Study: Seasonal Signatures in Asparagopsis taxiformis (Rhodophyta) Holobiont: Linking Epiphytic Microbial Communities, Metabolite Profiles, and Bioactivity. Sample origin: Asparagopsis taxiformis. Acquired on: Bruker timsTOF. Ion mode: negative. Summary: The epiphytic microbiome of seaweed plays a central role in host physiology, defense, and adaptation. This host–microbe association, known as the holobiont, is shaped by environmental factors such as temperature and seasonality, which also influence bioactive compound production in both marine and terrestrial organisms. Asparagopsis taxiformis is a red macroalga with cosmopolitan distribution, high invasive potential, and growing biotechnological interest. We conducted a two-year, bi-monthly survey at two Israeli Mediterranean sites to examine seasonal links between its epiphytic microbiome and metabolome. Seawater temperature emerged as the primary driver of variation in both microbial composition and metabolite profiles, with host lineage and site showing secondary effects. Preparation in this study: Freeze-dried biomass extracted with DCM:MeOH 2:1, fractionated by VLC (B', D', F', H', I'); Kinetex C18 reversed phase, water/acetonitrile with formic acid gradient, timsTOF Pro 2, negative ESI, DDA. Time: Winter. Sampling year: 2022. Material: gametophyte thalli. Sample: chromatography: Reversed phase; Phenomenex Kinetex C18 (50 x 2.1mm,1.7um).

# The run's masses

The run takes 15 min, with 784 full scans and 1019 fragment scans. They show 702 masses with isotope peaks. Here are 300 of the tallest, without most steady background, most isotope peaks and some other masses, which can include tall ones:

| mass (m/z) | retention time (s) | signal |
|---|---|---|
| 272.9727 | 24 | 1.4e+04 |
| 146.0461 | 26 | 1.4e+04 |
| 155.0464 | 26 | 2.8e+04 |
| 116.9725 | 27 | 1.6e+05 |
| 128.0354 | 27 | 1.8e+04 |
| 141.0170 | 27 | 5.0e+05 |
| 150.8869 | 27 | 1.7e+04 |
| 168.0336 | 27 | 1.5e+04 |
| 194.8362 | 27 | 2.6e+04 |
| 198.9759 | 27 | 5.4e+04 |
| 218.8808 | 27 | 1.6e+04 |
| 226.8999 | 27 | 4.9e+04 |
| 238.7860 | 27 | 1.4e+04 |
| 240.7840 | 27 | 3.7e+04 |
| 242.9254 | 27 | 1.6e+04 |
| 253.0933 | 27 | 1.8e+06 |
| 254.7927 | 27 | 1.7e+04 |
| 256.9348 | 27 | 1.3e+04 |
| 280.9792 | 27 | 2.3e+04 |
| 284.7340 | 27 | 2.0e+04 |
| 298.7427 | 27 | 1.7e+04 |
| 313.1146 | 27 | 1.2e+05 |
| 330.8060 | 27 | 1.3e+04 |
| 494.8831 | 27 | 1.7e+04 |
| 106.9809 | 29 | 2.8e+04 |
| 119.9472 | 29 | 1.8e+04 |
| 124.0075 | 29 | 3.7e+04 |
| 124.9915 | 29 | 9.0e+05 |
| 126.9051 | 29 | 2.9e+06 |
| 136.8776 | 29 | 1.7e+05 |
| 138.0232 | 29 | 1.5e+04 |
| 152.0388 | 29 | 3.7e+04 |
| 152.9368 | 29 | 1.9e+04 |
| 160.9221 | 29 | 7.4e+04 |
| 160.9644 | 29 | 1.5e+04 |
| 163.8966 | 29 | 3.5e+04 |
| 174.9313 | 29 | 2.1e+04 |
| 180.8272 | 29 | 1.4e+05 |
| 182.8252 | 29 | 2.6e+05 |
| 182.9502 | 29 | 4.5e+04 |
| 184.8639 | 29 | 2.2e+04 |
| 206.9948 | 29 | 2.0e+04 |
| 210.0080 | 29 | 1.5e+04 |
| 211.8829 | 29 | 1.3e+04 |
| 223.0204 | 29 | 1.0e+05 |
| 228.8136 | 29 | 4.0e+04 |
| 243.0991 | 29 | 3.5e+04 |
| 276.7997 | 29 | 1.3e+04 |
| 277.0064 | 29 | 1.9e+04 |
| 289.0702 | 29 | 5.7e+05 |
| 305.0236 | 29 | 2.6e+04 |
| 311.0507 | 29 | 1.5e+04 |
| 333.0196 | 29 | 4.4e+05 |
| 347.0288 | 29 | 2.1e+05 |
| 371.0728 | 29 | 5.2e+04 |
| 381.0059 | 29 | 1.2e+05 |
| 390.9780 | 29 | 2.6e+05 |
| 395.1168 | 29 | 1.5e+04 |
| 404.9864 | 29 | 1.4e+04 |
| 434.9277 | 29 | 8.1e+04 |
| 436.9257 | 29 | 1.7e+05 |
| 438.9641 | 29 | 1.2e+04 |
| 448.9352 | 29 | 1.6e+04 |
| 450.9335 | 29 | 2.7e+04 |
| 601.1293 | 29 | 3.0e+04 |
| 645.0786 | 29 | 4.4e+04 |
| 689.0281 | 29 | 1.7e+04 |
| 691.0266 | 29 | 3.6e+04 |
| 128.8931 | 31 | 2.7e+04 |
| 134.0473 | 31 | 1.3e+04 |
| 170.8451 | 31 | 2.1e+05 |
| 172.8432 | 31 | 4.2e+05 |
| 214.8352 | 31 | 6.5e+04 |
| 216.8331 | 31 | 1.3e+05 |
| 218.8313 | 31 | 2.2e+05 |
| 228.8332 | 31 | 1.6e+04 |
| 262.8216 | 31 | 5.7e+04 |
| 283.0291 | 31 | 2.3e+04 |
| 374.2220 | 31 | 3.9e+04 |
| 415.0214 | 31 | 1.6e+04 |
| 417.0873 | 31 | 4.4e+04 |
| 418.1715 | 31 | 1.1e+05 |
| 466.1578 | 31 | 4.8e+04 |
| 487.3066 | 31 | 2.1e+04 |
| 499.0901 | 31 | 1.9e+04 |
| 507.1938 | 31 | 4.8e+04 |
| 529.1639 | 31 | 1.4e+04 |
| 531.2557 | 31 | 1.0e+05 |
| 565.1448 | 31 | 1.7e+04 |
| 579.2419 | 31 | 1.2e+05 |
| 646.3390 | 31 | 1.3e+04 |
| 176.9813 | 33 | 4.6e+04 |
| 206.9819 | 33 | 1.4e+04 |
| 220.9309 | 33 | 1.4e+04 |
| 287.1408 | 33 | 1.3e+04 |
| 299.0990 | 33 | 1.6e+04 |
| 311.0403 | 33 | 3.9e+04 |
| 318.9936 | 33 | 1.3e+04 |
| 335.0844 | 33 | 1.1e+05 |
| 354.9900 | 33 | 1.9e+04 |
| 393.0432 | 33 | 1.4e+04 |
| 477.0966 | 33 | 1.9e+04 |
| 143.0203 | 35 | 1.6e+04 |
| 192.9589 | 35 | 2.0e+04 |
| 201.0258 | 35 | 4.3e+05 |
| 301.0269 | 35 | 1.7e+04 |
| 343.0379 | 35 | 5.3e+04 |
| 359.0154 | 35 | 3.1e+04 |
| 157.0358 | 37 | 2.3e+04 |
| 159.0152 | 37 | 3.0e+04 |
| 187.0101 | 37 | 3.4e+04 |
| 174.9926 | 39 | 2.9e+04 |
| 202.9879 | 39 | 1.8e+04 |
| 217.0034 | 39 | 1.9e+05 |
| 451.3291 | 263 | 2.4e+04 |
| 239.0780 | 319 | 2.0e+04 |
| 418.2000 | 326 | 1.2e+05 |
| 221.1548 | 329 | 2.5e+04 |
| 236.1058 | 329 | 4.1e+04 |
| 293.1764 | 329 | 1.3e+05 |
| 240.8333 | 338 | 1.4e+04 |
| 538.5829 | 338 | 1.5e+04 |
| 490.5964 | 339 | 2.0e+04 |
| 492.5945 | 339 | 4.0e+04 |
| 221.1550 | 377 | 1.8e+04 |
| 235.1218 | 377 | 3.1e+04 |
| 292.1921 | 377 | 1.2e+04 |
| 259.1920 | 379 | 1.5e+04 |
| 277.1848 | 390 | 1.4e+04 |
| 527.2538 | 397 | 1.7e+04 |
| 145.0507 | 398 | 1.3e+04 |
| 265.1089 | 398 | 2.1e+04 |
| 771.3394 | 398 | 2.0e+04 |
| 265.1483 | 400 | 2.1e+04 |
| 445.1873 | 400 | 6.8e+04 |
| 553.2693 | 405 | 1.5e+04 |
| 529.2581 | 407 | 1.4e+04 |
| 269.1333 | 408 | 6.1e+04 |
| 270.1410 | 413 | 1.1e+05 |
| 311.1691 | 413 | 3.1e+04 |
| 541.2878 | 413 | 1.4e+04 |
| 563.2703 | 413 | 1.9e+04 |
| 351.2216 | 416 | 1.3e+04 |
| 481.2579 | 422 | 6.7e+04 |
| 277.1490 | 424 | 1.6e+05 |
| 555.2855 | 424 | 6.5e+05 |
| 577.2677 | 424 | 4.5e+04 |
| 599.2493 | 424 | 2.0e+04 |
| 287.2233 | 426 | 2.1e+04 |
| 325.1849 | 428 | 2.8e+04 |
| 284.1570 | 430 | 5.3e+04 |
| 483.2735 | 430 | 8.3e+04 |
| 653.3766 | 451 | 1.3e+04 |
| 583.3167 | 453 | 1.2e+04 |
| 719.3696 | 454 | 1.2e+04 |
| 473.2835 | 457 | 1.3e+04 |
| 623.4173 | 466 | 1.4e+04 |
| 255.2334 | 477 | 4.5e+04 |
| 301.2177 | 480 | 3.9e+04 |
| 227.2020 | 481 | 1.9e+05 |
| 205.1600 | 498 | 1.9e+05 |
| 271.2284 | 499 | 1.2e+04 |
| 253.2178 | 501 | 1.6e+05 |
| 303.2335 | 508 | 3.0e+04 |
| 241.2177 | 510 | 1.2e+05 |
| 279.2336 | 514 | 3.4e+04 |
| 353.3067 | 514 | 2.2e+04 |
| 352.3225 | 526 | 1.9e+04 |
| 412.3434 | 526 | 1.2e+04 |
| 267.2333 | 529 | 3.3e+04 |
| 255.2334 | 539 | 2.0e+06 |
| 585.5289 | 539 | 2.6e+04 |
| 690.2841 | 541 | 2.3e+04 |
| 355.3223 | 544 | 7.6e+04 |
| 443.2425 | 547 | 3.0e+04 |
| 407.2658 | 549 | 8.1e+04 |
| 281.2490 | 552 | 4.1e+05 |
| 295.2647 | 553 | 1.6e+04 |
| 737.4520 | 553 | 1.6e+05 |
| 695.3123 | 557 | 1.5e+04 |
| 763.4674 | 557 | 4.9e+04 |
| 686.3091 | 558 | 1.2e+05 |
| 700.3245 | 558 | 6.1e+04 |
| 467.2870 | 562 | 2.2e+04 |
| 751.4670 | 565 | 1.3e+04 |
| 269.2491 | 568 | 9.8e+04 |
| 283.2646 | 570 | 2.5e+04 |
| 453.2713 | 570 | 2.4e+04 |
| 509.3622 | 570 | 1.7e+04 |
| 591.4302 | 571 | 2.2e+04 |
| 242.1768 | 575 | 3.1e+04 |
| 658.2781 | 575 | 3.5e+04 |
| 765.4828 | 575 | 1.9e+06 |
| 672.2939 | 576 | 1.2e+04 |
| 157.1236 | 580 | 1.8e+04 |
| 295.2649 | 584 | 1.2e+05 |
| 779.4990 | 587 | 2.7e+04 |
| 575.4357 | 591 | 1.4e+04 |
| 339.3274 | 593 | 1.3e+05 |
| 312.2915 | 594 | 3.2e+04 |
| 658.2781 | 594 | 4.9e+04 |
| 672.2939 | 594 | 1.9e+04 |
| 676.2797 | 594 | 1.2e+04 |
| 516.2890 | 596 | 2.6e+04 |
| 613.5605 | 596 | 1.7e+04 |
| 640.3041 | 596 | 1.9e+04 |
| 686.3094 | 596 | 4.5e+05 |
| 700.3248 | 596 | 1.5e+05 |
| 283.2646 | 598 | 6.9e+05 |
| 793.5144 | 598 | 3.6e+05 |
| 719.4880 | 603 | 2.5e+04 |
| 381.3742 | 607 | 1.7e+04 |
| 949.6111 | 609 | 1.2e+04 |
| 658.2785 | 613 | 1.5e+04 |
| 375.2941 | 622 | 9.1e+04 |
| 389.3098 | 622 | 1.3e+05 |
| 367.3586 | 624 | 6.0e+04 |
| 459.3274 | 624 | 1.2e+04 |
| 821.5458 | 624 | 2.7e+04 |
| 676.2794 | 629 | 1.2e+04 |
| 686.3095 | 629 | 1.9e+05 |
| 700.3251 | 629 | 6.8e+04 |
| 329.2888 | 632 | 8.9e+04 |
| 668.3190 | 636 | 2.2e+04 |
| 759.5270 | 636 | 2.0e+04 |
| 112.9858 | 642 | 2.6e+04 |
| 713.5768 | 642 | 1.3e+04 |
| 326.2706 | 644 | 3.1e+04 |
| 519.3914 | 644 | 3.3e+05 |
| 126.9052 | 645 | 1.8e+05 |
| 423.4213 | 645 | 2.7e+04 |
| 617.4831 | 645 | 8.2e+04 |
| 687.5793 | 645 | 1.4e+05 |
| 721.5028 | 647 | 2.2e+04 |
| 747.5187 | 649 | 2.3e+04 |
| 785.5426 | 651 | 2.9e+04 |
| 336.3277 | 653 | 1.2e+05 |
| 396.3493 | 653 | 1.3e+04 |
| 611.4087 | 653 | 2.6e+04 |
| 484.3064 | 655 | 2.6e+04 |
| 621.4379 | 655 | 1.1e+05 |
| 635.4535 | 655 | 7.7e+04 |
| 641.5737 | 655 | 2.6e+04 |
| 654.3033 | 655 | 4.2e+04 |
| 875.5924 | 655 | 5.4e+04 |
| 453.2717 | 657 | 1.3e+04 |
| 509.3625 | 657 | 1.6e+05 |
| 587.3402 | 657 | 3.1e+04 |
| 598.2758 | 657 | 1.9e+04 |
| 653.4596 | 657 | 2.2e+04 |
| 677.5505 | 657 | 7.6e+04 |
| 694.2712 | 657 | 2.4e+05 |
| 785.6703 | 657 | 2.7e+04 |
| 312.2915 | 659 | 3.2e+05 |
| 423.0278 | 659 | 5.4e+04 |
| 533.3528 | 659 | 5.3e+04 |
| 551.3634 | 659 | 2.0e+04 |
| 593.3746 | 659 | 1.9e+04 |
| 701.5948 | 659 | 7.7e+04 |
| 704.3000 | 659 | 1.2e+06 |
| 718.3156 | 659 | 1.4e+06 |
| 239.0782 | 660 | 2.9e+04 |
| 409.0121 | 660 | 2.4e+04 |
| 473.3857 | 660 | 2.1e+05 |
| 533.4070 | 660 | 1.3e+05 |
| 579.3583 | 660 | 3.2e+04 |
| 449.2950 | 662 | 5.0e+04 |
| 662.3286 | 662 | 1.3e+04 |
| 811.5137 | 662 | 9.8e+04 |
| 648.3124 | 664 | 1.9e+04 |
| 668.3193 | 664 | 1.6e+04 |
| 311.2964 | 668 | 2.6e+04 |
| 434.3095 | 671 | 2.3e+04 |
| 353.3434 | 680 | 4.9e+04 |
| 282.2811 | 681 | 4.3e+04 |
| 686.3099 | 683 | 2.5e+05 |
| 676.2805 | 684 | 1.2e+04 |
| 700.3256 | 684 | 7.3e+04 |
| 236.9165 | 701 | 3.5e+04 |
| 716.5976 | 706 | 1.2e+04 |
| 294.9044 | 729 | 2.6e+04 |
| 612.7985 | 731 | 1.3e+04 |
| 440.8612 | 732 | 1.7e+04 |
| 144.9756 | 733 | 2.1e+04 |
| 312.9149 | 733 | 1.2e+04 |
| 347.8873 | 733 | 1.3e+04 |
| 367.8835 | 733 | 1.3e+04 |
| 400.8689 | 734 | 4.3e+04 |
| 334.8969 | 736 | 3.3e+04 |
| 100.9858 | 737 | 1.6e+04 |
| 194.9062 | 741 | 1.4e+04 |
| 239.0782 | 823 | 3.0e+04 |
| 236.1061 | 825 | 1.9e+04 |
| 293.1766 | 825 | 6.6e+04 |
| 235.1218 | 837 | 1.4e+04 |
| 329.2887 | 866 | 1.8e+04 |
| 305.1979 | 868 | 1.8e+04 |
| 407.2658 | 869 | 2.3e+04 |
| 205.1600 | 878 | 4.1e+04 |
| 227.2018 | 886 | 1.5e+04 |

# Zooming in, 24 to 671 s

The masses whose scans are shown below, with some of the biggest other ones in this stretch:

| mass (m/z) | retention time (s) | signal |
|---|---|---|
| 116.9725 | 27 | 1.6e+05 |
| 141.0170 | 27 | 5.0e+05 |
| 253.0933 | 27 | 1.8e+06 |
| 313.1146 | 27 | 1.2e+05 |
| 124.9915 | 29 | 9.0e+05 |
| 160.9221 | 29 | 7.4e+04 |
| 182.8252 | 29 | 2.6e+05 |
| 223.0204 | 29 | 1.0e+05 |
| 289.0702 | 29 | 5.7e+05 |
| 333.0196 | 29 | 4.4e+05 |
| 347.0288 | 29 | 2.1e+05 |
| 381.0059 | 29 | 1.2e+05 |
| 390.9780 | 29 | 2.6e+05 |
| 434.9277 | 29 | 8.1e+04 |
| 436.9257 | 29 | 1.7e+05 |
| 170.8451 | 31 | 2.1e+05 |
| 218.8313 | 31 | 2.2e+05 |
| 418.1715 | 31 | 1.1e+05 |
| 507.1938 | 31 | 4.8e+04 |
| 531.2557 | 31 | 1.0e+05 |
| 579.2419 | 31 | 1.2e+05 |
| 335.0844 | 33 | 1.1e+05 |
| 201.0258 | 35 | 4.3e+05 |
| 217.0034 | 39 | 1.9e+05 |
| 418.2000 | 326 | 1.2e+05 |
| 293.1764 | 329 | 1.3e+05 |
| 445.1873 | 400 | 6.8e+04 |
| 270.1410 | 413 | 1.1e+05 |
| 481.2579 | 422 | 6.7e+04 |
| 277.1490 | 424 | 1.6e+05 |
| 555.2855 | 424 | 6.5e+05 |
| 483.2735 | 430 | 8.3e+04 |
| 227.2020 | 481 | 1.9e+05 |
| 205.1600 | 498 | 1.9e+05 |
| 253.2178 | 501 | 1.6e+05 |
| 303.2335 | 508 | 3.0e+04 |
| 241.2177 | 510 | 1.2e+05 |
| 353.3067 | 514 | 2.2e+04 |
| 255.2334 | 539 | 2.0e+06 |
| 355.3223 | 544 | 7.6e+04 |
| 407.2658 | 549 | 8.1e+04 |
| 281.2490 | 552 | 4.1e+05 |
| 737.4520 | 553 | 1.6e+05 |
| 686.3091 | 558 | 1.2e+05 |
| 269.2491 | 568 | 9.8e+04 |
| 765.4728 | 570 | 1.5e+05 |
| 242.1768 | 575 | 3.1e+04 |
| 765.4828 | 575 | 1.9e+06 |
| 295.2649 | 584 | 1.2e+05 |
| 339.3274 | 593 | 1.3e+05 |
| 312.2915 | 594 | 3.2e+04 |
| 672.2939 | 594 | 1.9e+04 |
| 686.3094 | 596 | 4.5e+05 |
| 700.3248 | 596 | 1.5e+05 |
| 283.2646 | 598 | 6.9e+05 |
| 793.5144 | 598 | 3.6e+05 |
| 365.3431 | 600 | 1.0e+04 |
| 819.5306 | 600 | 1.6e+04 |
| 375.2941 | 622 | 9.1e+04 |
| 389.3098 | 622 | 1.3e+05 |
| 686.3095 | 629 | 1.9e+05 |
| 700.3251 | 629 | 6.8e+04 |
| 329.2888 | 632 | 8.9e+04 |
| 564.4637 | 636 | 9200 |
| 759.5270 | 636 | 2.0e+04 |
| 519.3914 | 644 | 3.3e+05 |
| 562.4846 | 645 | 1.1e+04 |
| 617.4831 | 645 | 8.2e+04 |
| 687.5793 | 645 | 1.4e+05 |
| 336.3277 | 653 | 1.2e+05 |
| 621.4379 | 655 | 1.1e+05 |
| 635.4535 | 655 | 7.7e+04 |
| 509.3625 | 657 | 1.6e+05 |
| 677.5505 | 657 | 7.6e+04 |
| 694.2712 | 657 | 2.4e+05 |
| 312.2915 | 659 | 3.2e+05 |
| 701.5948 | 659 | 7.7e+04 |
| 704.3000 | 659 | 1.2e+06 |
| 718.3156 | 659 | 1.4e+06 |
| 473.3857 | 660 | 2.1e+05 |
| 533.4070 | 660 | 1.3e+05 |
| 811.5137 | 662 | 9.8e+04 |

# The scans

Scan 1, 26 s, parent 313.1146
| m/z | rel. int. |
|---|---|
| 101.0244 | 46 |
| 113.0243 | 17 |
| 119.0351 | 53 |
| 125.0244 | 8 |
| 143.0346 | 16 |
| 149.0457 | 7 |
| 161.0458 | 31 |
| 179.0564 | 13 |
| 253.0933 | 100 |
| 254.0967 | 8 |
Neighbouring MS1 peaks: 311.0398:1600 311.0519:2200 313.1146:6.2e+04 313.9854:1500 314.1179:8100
Likely formula C9H18O8 ([M+CH3COO]-, ion C11H21O10-).
Candidates for C9H18O8 [M+CH3COO]-, with the chance of each: 3-(2,3-dihydroxypropoxy)-6-(hydroxymethyl)oxane-2,4,5-triol, OCC(O)COC1C(O)OC(CO)C(O)C1O 0.19; OCC(O)COC1OC(CO)C(O)C(O)C1O 0.12; 2-(alpha-galactosyl)glycerol, OCC(CO)OC1OC(CO)C(O)C(O)C1O 0.09; 6-(2,3-dihydroxypropoxymethyl)oxane-2,3,4,5-tetrol, OCC(O)COCC1OC(O)C(O)C(O)C1O 0.03; not listed 0.57
Annotated peaks: 253.0933 C9H17O8-; 179.0564 C6H11O6-; 161.0458 C6H9O5-; 149.0457 C5H9O5-; 143.0346 C6H7O4-; 125.0244 C6H5O3-; 119.0351 C4H7O4-; 113.0243 C5H5O3-; 101.0244 C4H5O3-

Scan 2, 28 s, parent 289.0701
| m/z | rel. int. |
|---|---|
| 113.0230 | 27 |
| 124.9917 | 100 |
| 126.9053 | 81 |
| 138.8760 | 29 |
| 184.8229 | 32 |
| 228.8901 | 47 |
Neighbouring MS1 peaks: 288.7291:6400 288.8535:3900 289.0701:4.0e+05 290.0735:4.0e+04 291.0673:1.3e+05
Appears at about the same time as scan 1, and the two masses fit one molecule, C9H18O8, as [M+CH3COO]- there and [M+Cl]- here. The ion is then C9H18ClO8-.

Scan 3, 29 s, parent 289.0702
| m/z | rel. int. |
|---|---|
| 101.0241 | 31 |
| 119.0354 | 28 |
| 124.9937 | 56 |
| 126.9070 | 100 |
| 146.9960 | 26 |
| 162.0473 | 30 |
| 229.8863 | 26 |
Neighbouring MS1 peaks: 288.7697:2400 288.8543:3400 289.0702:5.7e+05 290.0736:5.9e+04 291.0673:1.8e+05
Appears at about the same time as scan 1, and the two masses fit one molecule, C9H18O8, as [M+CH3COO]- there and [M+Cl]- here. The ion is then C9H18ClO8-.

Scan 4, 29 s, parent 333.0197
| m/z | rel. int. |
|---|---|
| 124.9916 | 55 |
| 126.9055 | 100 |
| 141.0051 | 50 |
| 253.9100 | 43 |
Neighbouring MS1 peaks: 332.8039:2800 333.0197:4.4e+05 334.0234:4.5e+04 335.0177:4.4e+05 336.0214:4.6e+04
Tentative composition C9H18BrO8-. This scan alone may not settle the call. Much of the strong signal is not assigned to this ion.

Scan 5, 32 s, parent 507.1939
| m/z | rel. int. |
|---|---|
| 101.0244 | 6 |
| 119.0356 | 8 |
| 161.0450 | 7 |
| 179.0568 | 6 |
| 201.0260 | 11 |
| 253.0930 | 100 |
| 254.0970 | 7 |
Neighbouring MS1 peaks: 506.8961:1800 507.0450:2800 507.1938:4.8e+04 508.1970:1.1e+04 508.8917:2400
Appears at about the same time as scan 1, and the two masses fit one molecule, C9H18O8, as [M+CH3COO]- there and [2M-H]- here. So this ion is probably C18H35O16-.
Annotated peaks: 253.0930 C9H17O8-; 179.0568 C6H11O6-; 161.0450 C6H9O5-; 119.0356 C4H7O4-; 101.0244 C4H5O3-

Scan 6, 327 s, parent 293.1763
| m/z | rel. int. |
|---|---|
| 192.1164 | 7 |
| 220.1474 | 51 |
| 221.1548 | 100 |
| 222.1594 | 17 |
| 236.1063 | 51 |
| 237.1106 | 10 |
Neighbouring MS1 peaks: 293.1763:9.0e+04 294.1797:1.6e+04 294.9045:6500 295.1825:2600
Ion formula C17H25O4-; adduct and structure open.
Annotated peaks: 236.1063 C13H16O4-•; 221.1548 C14H21O2-; 220.1474 C14H20O2-•

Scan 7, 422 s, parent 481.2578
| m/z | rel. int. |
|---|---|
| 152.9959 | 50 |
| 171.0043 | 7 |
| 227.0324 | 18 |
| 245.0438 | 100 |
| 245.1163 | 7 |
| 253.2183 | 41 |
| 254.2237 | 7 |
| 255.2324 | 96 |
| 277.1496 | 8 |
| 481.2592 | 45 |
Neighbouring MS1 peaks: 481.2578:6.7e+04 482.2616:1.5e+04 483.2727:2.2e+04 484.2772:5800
Level 3: LPG 16:1 | C22H43O9P | [M-H]-.
Annotated peaks: 481.2592 precursor; 255.2324 C16H31O2-; 253.2183 C16H29O2-; 245.1163 C8H22O6P-; 245.0438 C6H14O8P-; 227.0324 C6H12O7P-; 152.9959 C3H6O5P-

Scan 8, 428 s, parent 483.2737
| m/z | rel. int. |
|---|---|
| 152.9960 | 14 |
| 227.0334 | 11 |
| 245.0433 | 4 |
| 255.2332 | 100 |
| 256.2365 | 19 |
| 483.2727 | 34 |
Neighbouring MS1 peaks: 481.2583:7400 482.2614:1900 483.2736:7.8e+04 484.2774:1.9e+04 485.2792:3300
lysophosphatidylglycerol; LPG 16:0; C22H45O9P; [M-H]-.
Annotated peaks: 483.2727 precursor; 255.2332 C16H31O2-; 245.0433 C6H14O8P-; 227.0334 C6H12O7P-; 152.9960 C3H6O5P-

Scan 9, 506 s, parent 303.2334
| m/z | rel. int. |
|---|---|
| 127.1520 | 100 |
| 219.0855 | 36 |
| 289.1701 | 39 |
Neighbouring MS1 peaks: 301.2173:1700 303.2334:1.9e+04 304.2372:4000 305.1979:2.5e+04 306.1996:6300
Tentative composition C20H31O2-. Much of the strong signal is not assigned to this ion.

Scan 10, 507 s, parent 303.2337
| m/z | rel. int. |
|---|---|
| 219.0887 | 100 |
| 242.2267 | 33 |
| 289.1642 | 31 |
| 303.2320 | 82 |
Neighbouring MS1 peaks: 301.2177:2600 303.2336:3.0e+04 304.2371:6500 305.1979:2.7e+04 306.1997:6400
Tentative composition C20H31O2-. Much of the strong signal is not assigned to this ion.

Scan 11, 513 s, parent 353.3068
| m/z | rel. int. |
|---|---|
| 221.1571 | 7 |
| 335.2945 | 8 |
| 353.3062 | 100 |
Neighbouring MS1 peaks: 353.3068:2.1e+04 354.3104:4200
Likely formula C22H42O3 ([M-H]-, ion C22H41O3-). Likely class: Fatty Acyls.
Annotated peaks: 353.3062 precursor; 335.2945 C22H39O2-

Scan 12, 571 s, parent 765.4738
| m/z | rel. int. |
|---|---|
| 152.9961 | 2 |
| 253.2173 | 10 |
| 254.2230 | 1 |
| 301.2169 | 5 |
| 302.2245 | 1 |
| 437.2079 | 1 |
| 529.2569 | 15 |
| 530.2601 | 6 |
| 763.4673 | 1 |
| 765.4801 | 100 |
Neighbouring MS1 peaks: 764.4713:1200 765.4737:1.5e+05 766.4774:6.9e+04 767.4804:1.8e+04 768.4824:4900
The fragments point to phosphatidylglycerol (or its isomer BMP): PG 16:1_20:5, C42H71O10P, [M-H]-. Chain lengths come from the fragments; sn-positions and double-bond positions are open.
Annotated peaks: 765.4801 precursor; 529.2569 C26H42O9P-; 301.2169 C20H29O2-; 253.2173 C16H29O2-; 152.9961 C3H6O5P-

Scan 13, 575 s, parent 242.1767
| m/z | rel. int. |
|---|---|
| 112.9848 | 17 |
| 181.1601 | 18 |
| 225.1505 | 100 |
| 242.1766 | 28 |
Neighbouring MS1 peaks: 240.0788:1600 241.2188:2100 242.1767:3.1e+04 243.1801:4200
Likely formula C13H25NO3 ([M-H]-, ion C13H24NO3-). Likely class: Fatty Acyls.
Candidates for C13H25NO3 [M-H]-, with the chance of each: 13-amino-13-oxotridecanoic acid, NC(=O)CCCCCCCCCCCC(=O)O (in silico) 0.18; not listed 0.82
Annotated peaks: 242.1766 precursor; 225.1505 C13H21O3-; 181.1601 C12H21O-

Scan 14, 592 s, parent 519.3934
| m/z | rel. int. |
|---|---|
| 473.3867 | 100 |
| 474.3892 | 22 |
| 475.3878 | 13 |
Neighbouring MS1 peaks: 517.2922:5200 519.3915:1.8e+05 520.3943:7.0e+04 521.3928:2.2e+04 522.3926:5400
Tentative composition C28H55O8-.
Annotated peaks: 473.3867 C27H53O6-

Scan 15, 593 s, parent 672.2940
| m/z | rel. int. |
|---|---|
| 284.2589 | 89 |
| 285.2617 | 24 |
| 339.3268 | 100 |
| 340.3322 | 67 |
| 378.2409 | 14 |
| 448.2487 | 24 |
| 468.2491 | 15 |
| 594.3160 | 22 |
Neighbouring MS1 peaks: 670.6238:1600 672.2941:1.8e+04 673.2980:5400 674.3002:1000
Candidate ion formulas, none certain: C38H46N3O4S2- 0.10.

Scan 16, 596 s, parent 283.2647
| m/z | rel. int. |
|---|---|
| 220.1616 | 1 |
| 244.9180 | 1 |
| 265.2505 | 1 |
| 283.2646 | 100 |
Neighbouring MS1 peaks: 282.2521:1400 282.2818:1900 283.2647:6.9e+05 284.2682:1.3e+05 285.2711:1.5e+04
Ion formula C18H35O2-; adduct and structure open.

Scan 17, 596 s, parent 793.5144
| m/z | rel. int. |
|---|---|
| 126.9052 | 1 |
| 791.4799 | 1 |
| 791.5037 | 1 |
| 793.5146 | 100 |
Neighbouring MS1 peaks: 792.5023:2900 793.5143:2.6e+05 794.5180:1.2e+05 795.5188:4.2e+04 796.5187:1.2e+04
Ion formula C41H77O12S-; adduct and structure open. This scan alone may not settle the call.

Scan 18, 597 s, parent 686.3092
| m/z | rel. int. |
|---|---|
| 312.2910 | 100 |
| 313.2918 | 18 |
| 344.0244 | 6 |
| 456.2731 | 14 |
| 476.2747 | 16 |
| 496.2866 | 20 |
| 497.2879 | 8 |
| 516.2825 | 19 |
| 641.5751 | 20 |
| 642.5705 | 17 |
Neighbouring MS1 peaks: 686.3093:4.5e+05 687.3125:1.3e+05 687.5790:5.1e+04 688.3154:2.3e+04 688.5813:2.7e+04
Candidate ion formulas, none certain: C36H49NO10P- 0.28.

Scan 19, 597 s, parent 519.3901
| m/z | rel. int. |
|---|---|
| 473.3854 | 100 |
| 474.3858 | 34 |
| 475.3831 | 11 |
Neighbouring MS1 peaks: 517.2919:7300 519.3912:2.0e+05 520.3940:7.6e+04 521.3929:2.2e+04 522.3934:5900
Tentative composition C28H55O8-.
Annotated peaks: 473.3854 C27H53O6-

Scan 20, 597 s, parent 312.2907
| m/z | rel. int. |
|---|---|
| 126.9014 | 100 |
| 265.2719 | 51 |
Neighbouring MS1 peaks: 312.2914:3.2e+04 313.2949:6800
Tentative composition C19H38NO2-. This scan alone may not settle the call. Much of the strong signal is not assigned to this ion.

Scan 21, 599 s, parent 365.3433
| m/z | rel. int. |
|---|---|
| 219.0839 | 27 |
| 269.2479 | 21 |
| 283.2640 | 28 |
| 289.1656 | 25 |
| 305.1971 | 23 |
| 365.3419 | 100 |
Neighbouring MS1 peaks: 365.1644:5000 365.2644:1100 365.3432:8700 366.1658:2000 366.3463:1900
Ion formula C24H45O2-; adduct and structure open.

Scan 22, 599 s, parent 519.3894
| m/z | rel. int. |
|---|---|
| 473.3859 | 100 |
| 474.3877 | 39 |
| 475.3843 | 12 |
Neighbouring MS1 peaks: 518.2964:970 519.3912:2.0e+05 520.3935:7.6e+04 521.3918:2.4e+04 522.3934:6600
Tentative composition C28H55O8-.
Annotated peaks: 473.3859 C27H53O6-

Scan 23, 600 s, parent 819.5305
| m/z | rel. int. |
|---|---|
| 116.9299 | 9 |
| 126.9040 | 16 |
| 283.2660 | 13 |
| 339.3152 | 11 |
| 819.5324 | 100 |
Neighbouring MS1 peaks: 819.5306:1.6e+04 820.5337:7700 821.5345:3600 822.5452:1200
Tentative composition C43H79O12S-. This scan alone may not settle the call.

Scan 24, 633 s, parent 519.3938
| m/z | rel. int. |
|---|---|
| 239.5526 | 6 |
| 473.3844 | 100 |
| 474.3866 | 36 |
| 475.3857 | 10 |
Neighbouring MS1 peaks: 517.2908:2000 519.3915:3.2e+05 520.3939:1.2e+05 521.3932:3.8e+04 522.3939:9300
Tentative composition C28H55O8-.
Annotated peaks: 473.3844 C27H53O6-

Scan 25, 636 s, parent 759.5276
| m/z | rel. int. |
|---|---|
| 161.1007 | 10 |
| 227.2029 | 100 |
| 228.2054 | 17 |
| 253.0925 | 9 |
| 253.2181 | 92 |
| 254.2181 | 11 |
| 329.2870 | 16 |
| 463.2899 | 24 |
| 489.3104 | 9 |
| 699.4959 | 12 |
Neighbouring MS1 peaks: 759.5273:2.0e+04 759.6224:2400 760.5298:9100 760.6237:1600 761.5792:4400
Tentative composition C41H75O12-.

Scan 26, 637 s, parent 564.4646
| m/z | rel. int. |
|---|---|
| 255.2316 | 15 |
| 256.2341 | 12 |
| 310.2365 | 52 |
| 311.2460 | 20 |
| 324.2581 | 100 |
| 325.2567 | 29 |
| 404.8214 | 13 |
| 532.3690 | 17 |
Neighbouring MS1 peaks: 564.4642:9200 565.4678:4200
Tentative composition C34H62NO5-. This scan alone may not settle the call. Much of the strong signal is not assigned to this ion.

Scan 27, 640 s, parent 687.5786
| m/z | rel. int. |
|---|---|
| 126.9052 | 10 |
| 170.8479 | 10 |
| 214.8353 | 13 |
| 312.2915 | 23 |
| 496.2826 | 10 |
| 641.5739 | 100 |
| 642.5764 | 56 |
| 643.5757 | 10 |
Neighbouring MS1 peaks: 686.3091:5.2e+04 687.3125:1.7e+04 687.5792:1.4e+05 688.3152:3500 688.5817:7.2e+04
Tentative composition C40H79O8-. This scan alone may not settle the call.

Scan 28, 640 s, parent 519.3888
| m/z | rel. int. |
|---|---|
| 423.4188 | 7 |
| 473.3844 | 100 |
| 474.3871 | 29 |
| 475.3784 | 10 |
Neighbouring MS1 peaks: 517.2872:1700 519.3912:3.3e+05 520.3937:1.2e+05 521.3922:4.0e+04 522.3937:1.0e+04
Tentative composition C28H55O8-. This scan alone may not settle the call.
Annotated peaks: 473.3844 C27H53O6-

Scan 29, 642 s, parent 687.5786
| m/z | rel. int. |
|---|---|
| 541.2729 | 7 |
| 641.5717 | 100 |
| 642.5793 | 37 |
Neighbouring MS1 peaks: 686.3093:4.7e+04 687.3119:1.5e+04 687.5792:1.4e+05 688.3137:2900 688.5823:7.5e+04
Tentative composition C40H79O8-.
Annotated peaks: 641.5717 C39H77O6-

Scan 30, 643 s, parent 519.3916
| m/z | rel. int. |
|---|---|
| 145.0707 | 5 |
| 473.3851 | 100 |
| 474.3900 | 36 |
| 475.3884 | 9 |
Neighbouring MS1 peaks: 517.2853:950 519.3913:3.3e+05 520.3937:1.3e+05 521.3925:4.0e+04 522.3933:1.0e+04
Tentative composition C28H55O8-. This scan alone may not settle the call.
Annotated peaks: 473.3851 C27H53O6-

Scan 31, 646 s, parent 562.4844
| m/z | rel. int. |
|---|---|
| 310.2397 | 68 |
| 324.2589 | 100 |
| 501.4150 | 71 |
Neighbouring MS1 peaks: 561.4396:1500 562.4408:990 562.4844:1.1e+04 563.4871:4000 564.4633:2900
Tentative composition C35H64NO4-. This scan alone may not settle the call.

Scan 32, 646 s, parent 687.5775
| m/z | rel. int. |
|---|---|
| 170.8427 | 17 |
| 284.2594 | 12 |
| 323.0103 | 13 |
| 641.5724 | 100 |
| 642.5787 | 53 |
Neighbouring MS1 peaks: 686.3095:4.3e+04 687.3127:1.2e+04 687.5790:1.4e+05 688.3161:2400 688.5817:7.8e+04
Tentative composition C40H79O8-. This scan alone may not settle the call.
Annotated peaks: 641.5724 C39H77O6-

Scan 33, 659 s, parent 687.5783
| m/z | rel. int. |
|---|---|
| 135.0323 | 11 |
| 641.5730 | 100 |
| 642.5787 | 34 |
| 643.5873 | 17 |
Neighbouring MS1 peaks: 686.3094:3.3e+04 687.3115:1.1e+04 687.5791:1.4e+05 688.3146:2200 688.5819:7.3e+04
Reads as inorganic or metal-containing ion.

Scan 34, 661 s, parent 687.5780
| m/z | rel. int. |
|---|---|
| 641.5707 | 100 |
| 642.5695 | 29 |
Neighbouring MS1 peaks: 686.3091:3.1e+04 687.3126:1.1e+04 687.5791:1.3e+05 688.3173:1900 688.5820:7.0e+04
Tentative composition C40H79O8-. This scan alone may not settle the call.
Annotated peaks: 641.5707 C39H77O6-

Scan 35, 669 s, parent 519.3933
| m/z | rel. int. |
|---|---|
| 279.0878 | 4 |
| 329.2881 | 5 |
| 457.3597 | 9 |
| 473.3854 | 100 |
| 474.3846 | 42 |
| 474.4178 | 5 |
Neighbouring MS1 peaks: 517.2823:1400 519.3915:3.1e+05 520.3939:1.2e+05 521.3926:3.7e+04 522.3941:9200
Tentative composition C28H55O8-. This scan alone may not settle the call.
Annotated peaks: 473.3854 C27H53O6-

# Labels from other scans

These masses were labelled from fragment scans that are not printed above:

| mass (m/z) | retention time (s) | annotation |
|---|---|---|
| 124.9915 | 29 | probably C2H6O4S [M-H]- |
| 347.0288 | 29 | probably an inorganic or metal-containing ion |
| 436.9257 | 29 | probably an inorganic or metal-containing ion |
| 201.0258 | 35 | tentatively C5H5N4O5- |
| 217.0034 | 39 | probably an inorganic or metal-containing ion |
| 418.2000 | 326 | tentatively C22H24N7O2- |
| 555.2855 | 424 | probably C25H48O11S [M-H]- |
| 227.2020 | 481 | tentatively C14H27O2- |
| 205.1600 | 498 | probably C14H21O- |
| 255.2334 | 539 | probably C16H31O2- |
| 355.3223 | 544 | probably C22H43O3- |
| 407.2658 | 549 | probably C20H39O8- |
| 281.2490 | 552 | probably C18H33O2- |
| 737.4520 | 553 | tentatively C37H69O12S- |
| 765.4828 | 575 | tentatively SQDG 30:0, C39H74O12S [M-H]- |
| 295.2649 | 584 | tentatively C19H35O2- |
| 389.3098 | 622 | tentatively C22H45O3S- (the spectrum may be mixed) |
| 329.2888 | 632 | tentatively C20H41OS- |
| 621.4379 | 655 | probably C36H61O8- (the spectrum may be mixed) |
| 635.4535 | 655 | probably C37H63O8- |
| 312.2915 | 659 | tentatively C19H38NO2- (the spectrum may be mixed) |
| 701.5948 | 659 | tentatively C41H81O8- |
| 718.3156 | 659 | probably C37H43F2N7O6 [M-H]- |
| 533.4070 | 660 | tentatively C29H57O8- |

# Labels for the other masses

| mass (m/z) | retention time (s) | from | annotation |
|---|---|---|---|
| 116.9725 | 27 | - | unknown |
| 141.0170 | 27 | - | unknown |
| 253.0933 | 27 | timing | probably [M-H]- of the molecule that gives 313.1146 (C9H18O8) |
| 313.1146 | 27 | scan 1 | probably C9H18O8 [M+CH3COO]- |
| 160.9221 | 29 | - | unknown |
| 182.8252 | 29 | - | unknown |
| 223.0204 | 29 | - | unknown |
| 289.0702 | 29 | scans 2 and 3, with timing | probably [M+Cl]- of the molecule that gives 313.1146 (C9H18O8) |
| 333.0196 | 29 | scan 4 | tentatively C9H18BrO8- (the spectrum may be mixed) |
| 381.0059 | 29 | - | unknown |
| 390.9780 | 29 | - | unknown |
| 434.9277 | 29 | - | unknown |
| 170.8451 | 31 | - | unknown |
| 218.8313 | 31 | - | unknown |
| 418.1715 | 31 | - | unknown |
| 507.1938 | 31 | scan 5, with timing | probably [2M-H]- of the molecule that gives 313.1146 (C9H18O8) |
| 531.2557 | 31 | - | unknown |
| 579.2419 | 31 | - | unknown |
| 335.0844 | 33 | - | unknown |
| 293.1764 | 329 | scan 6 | C17H25O4- |
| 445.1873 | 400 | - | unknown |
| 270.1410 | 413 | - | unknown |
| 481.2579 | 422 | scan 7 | LPG 16:1, C22H43O9P [M-H]- |
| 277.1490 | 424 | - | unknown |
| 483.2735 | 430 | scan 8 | LPG 16:0, C22H45O9P [M-H]- |
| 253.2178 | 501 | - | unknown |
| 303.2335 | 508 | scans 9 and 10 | tentatively C20H31O2- (the spectrum may be mixed) |
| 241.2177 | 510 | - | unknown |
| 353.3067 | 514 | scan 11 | probably C22H42O3 [M-H]- |
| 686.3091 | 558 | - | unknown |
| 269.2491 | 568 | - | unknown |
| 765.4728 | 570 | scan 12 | PG 16:1_20:5 or its isomer BMP, C42H71O10P [M-H]- |
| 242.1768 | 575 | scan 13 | probably C13H25NO3 [M-H]- |
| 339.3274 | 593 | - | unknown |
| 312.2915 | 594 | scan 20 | tentatively C19H38NO2- (the spectrum may be mixed) |
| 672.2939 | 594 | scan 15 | unknown |
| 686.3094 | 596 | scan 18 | unknown |
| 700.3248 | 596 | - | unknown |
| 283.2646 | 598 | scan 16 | probably C18H35O2- |
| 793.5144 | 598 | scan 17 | probably C41H77O12S- |
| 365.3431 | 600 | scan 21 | probably C24H45O2- |
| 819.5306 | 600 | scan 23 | tentatively C43H79O12S- |
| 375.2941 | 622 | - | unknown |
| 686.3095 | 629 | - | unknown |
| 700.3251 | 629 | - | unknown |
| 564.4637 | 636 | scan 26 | tentatively C34H62NO5- (the spectrum may be mixed) |
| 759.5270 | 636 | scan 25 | tentatively C41H75O12- |
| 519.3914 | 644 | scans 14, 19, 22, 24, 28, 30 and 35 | tentatively C28H55O8- |
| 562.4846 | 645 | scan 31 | tentatively C35H64NO4- |
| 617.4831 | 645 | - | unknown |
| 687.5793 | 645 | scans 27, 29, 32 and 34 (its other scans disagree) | tentatively C40H79O8- |
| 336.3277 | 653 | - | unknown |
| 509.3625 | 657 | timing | probably [M+Cl]- of the molecule that gives 533.4070 (tentatively C27H54O6) |
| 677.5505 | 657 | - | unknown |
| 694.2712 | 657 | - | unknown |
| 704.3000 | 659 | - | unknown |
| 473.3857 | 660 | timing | probably [M-H]- of the molecule that gives 533.4070 (tentatively C27H54O6) |
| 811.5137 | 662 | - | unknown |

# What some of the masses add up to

- At 27 s, 4 masses probably come from one molecule, C9H18O8: 313.1146 [M+CH3COO]-, 253.0933 [M-H]-, 289.0702 [M+Cl]- and 507.1938 [2M-H]-.
- At 660 s, 3 masses probably come from one molecule, C27H54O6: 533.4070 [M+CH3COO]-, 473.3857 [M-H]- and 509.3625 [M+Cl]-.